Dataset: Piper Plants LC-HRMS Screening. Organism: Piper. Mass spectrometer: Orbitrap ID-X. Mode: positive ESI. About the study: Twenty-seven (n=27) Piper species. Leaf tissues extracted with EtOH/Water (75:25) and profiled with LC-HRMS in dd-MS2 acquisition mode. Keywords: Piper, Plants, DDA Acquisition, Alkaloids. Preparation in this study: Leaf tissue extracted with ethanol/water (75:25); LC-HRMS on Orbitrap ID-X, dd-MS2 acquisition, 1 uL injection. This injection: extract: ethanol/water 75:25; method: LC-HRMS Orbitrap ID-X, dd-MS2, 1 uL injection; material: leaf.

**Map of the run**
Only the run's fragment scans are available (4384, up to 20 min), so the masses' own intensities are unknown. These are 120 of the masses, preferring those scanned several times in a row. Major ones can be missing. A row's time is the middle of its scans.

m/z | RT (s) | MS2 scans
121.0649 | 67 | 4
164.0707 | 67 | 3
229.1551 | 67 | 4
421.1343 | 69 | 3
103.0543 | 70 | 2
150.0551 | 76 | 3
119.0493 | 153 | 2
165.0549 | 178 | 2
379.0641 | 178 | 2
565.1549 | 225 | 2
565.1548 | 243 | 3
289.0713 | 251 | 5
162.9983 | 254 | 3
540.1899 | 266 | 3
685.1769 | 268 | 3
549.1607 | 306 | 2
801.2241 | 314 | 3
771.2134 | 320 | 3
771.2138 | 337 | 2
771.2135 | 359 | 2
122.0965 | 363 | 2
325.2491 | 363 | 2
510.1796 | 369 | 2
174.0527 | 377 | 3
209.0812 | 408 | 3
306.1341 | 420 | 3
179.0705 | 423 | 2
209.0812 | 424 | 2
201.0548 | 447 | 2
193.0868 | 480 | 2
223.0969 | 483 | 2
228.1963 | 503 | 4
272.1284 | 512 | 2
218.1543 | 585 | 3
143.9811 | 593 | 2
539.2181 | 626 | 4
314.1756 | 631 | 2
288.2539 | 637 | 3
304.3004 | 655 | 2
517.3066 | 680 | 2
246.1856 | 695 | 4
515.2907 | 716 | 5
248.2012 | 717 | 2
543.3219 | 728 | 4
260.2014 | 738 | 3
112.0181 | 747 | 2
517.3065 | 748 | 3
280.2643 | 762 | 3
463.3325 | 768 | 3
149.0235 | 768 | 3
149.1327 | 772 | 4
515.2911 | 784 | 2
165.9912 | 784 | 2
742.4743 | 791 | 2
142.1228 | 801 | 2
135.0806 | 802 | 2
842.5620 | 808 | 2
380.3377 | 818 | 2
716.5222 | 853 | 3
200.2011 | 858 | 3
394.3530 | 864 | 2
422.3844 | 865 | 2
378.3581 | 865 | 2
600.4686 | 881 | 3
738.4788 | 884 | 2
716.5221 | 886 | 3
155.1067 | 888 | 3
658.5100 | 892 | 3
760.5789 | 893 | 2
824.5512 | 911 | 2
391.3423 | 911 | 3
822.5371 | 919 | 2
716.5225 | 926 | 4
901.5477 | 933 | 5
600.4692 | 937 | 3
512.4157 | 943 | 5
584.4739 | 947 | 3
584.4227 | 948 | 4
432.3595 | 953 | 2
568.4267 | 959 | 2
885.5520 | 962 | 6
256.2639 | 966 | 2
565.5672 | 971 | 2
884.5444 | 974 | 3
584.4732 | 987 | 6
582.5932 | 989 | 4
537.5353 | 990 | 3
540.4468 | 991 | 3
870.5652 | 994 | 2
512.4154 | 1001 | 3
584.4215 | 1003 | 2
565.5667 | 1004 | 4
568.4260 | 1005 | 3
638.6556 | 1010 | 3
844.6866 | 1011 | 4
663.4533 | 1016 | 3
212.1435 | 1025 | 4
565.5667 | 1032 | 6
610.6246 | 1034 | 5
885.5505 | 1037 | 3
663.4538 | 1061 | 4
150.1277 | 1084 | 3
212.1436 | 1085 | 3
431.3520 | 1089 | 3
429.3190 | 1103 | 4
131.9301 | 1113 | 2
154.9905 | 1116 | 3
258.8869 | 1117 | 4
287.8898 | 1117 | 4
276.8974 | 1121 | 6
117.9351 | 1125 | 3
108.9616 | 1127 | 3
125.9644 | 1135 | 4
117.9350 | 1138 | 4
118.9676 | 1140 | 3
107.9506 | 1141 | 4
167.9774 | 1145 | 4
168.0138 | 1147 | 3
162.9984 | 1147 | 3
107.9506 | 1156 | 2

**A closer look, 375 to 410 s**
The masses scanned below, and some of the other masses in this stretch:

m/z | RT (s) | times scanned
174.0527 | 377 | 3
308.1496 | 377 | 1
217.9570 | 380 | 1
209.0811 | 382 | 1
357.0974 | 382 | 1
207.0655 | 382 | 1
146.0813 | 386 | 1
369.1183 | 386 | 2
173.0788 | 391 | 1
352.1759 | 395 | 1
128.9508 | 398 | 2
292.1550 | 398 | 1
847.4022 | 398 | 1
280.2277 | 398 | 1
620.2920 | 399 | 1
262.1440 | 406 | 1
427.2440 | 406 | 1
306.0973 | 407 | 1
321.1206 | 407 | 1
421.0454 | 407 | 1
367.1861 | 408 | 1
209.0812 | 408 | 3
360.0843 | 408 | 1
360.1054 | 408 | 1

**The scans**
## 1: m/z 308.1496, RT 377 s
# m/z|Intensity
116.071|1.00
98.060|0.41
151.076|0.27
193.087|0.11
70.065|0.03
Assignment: Likely formula C16H21NO5 ([M+H]+, ion C16H22NO5+).
Chance of each structure for C16H21NO5 [M+H]+:
0.47 COc1ccc(CCC(=O)N2CCC(C(=O)O)C2)cc1OC
0.53 not listed
Peak assignments:
98.060: C5H8NO+
116.071: C5H10NO2+

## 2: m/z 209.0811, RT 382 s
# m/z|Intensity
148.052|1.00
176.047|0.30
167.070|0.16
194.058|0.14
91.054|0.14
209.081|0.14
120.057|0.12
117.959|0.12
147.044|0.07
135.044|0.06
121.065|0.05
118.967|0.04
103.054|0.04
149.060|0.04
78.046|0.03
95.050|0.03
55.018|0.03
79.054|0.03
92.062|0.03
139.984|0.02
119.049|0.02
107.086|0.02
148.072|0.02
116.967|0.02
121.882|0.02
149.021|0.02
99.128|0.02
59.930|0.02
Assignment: Composition C11H13O4+; not identified further. Likely class: Indanes.
Peak assignments:
91.054: C7H7+
103.054: C8H7+
120.057: C8H8O+•
121.065: C8H9O+ loss of C3H4O3
135.044: C8H7O2+ loss of C3H6O2
147.044: C9H7O2+ loss of C2H6O2
148.052: C9H8O2+•
167.070: C9H11O3+ loss of C2H2O
176.047: C10H8O3+•
194.058: C10H10O4+•
209.081: C11H13O4+ precursor

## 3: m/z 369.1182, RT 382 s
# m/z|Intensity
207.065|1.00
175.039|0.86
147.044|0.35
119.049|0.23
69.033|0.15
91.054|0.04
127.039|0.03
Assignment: Composition C17H21O9+; not identified further.
Peak assignments:
69.033: C4H5O+
91.054: C7H7+
119.049: C8H7O+
147.044: C9H7O2+
175.039: C10H7O3+
207.065: C11H11O4+

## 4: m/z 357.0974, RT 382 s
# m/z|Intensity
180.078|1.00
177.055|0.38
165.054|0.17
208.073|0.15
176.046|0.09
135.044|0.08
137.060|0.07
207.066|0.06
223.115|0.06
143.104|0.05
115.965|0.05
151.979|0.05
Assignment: Ion formula probably C19H17O7+.
Peak assignments:
135.044: C8H7O2+
137.060: C8H9O2+
165.054: C9H9O3+
177.055: C10H9O3+
180.078: C10H12O3+•
207.066: C11H11O4+
208.073: C11H12O4+•

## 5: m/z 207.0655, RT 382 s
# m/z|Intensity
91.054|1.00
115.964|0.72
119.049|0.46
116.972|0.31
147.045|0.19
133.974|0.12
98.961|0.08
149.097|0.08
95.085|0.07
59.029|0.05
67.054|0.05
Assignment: Composition C11H11O4+; not identified further. Possibly formed in the source.
Peak assignments:
67.054: C5H7+
91.054: C7H7+
119.049: C8H7O+ loss of C3H4O3
147.045: C9H7O2+ loss of C2H4O2

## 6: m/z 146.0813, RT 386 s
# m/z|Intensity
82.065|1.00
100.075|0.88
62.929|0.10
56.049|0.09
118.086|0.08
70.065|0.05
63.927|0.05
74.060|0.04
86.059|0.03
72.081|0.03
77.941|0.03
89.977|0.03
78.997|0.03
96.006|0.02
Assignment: Likely formula C6H11NO3 ([M+H]+, ion C6H12NO3+). Likely class: Carboxylic acids and derivatives.
Chance of each structure for C6H11NO3 [M+H]+:
0.37 CN1CC(O)CC1C(=O)O
0.07 O=C(O)C1CCC(O)CN1
0.04 (4-hydroxy-1-methylpyrrolidin-2-yl) formate, CN1CC(O)CC1OC=O
0.52 not listed
Peak assignments:
56.049: C3H6N+ loss of C3H6O3
70.065: C4H8N+ loss of C2H4O3
82.065: C5H8N+ loss of CH2O2 + H2O
100.075: C5H10NO+ loss of CH2O2
118.086: C5H12NO2+ loss of CO

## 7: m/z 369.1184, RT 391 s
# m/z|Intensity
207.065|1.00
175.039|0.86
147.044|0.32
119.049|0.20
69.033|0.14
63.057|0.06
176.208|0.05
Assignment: Composition C17H21O9+; not identified further. Likely class: Cinnamic acids and derivatives.
Peak assignments:
69.033: C4H5O+
119.049: C8H7O+
147.044: C9H7O2+
175.039: C10H7O3+
207.065: C11H11O4+

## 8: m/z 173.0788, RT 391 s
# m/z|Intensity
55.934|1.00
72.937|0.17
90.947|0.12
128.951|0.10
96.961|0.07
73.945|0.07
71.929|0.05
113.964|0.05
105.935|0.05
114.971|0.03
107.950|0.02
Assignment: Reads as inorganic or metal-containing ion.

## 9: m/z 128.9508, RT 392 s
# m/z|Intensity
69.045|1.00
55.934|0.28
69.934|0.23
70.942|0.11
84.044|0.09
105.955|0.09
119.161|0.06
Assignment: Ion formula probably C2H3Cl2O2+. The call may need more than this one scan. Much of the strong signal is not assigned to this ion.

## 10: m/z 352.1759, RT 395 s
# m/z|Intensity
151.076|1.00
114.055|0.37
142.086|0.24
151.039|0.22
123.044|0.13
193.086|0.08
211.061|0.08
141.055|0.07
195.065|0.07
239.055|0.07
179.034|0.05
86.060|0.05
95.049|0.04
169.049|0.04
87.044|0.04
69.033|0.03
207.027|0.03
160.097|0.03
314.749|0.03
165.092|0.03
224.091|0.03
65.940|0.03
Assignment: Likely formula C18H25NO6 ([M+H]+, ion C18H26NO6+).
Peak assignments:
86.060: C4H8NO+
95.049: C6H7O+
114.055: C5H8NO2+
123.044: C7H7O2+
141.055: C7H9O3+
142.086: C7H12NO2+
151.039: C8H7O3+
151.076: C9H11O2+
179.034: C9H7O4+
193.086: C11H13O3+
195.065: C10H11O4+
211.061: C10H11O5+
239.055: C11H11O6+

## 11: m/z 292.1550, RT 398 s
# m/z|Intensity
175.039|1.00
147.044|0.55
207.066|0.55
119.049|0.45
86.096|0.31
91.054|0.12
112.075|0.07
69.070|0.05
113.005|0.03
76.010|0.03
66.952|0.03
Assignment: Composition C16H22NO4+; not identified further. Likely class: Cinnamic acids and derivatives.
Peak assignments:
69.070: C5H9+
86.096: C5H12N+
91.054: C7H7+
112.075: C6H10NO+
119.049: C8H7O+
147.044: C9H7O2+
175.039: C10H7O3+
207.066: C11H11O4+ loss of C5H11N

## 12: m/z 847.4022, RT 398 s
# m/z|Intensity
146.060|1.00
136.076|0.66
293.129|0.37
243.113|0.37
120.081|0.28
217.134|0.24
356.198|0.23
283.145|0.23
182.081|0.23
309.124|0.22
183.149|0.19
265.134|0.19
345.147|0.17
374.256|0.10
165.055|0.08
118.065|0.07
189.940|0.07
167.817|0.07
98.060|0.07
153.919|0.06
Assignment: Small ions: 136.076 C8H10NO+, 120.081 C8H10N+, 118.065 C8H8N+.

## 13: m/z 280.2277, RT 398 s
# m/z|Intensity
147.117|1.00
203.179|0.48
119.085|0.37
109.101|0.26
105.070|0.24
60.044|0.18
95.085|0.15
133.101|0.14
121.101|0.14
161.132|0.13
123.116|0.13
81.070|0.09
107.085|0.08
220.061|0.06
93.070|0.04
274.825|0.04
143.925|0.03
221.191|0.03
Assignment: Likely formula C17H29NO2 ([M+H]+, ion C17H30NO2+).
Peak assignments:
60.044: C2H6NO+
81.070: C6H9+
95.085: C7H11+
105.070: C8H9+
107.085: C8H11+
109.101: C8H13+
119.085: C9H11+
121.101: C9H13+
123.116: C9H15+
133.101: C10H13+
147.117: C11H15+
161.132: C12H17+
203.179: C15H23+ loss of C2H7NO2

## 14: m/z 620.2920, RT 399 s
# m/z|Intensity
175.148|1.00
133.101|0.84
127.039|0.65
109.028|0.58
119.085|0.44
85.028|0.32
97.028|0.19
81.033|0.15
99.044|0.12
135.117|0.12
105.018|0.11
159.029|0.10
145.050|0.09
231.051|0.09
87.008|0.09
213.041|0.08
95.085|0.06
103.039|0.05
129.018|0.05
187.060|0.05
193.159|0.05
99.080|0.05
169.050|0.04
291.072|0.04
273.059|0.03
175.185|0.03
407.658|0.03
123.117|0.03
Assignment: Likely formula C28H42O14 ([M+NH4]+, ion C28H46NO14+).
Peak assignments:
81.033: C5H5O+
85.028: C4H5O2+
87.008: C3H3O3+
95.085: C7H11+
97.028: C5H5O2+
99.044: C5H7O2+
99.080: C6H11O+
103.039: C4H7O3+
105.018: C3H5O4+
109.028: C6H5O2+
119.085: C9H11+
127.039: C6H7O3+
129.018: C5H5O4+
133.101: C10H13+
135.117: C10H15+
145.050: C6H9O4+
159.029: C6H7O5+
169.050: C8H9O4+
175.148: C13H19+
187.060: C8H11O5+
193.159: C13H21O+

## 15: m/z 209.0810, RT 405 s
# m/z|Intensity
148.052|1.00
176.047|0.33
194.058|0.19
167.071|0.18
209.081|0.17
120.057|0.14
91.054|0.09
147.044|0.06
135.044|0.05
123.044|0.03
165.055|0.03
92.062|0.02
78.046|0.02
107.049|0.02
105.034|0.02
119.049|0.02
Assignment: Composition C11H13O4+; not identified further. Likely class: Indanes.
Peak assignments:
91.054: C7H7+
120.057: C8H8O+•
135.044: C8H7O2+ loss of C3H6O2
147.044: C9H7O2+ loss of C2H6O2
148.052: C9H8O2+•
167.071: C9H11O3+ loss of C2H2O
176.047: C10H8O3+•
194.058: C10H10O4+•
209.081: C11H13O4+ precursor

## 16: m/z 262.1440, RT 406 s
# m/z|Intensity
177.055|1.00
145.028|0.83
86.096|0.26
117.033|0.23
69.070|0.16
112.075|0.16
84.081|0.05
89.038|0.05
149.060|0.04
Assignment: [M+H]+ of C15H19NO3; best candidate, uncertain: COc1cc(C=CC(=O)N2CCCCC2)ccc1O. Likely class: Cinnamic acids and derivatives.
Chance of each structure for C15H19NO3 [M+H]+:
0.69 COc1cc(C=CC(=O)N2CCCCC2)ccc1O
0.31 not listed
Peak assignments:
69.070: C5H9+
84.081: C5H10N+
86.096: C5H12N+
89.038: C7H5+
112.075: C6H10NO+
117.033: C8H5O+
145.028: C9H5O2+
149.060: C9H9O2+
177.055: C10H9O3+ loss of C5H11N

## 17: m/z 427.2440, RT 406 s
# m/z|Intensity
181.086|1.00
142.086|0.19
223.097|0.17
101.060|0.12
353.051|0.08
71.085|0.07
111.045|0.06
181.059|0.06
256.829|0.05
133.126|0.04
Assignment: Tentative formulas, best first: C21H35N2O7+, score 0.57. Top candidate: [M+H]+ of C21H34N2O7. If C21H35N2O7+: assigned ions: 223.097 C12H15O4+, 181.086 C10H13O3+, 142.086 C7H12NO2+, 111.045 C6H7O2+, 101.060 C5H9O2+, 71.085 C5H11+.

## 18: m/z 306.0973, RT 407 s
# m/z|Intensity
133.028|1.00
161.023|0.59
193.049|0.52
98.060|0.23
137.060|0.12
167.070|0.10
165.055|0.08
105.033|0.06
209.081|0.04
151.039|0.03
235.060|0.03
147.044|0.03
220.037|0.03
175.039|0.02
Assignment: Likely formula C15H15NO6 ([M+H]+, ion C15H16NO6+).
Peak assignments:
98.060: C5H8NO+
105.033: C7H5O+
133.028: C8H5O2+
137.060: C8H9O2+
161.023: C9H5O3+
165.055: C9H9O3+
167.070: C9H11O3+
193.049: C10H9O4+
209.081: C11H13O4+ loss of C4H3NO2

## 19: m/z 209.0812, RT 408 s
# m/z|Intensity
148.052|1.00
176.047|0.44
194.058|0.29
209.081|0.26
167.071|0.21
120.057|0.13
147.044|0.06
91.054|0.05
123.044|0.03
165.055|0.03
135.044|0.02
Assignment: Composition C11H13O4+; not identified further.
Peak assignments:
91.054: C7H7+
120.057: C8H8O+•
147.044: C9H7O2+ loss of C2H6O2
148.052: C9H8O2+•
167.071: C9H11O3+ loss of C2H2O
176.047: C10H8O3+•
194.058: C10H10O4+•
209.081: C11H13O4+ precursor

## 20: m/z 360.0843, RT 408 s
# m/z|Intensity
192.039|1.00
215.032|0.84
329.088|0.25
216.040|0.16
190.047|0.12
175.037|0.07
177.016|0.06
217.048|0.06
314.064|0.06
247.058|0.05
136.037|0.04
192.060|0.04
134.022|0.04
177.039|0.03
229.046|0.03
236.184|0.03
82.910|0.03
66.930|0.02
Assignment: Tentative formulas, best first: C19H13F3NO3+, score 0.52; C11H19N3NaO7S+, score 0.26. If C19H13F3NO3+: fragment formulas: 217.048 C10H8F3O2+, 215.032 C10H6F3O2+, 190.047 C8H7F3NO+, 177.016 C7H4F3O2+, 175.037 C8H6F3O+, 136.037 C5H5F3N+, 134.022 C5H3F3N+.

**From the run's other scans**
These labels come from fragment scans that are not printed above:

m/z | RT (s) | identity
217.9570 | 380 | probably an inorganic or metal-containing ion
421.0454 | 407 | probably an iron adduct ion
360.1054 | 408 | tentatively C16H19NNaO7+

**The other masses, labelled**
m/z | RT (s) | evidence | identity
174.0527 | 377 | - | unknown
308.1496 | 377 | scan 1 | probably C16H21NO5 [M+H]+
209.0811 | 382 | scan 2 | C11H13O4+
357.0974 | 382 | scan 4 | tentatively C19H17O7+
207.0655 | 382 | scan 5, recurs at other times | C11H11O4+ (perhaps background, or a peak's tail)
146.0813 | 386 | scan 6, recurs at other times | probably C6H11NO3 [M+H]+ (perhaps background, or a peak's tail)
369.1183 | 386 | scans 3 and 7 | C17H21O9+
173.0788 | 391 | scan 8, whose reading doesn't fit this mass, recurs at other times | unknown (perhaps background, or a peak's tail)
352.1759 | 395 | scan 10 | probably C18H25NO6 [M+H]+
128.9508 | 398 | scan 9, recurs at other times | tentatively C2H3Cl2O2+ (the spectrum may be mixed) (perhaps background, or a peak's tail)
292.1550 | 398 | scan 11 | C16H22NO4+
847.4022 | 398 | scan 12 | unknown
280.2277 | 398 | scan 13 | probably C17H29NO2 [M+H]+
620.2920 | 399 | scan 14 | probably C28H42O14 [M+NH4]+
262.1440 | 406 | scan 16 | tentatively COc1cc(C=CC(=O)N2CCCCC2)ccc1O, C15H19NO3 [M+H]+
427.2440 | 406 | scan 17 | unknown
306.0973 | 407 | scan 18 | probably C15H15NO6 [M+H]+
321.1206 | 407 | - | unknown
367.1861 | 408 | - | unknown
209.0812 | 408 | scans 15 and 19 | C11H13O4+
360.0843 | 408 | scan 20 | unknown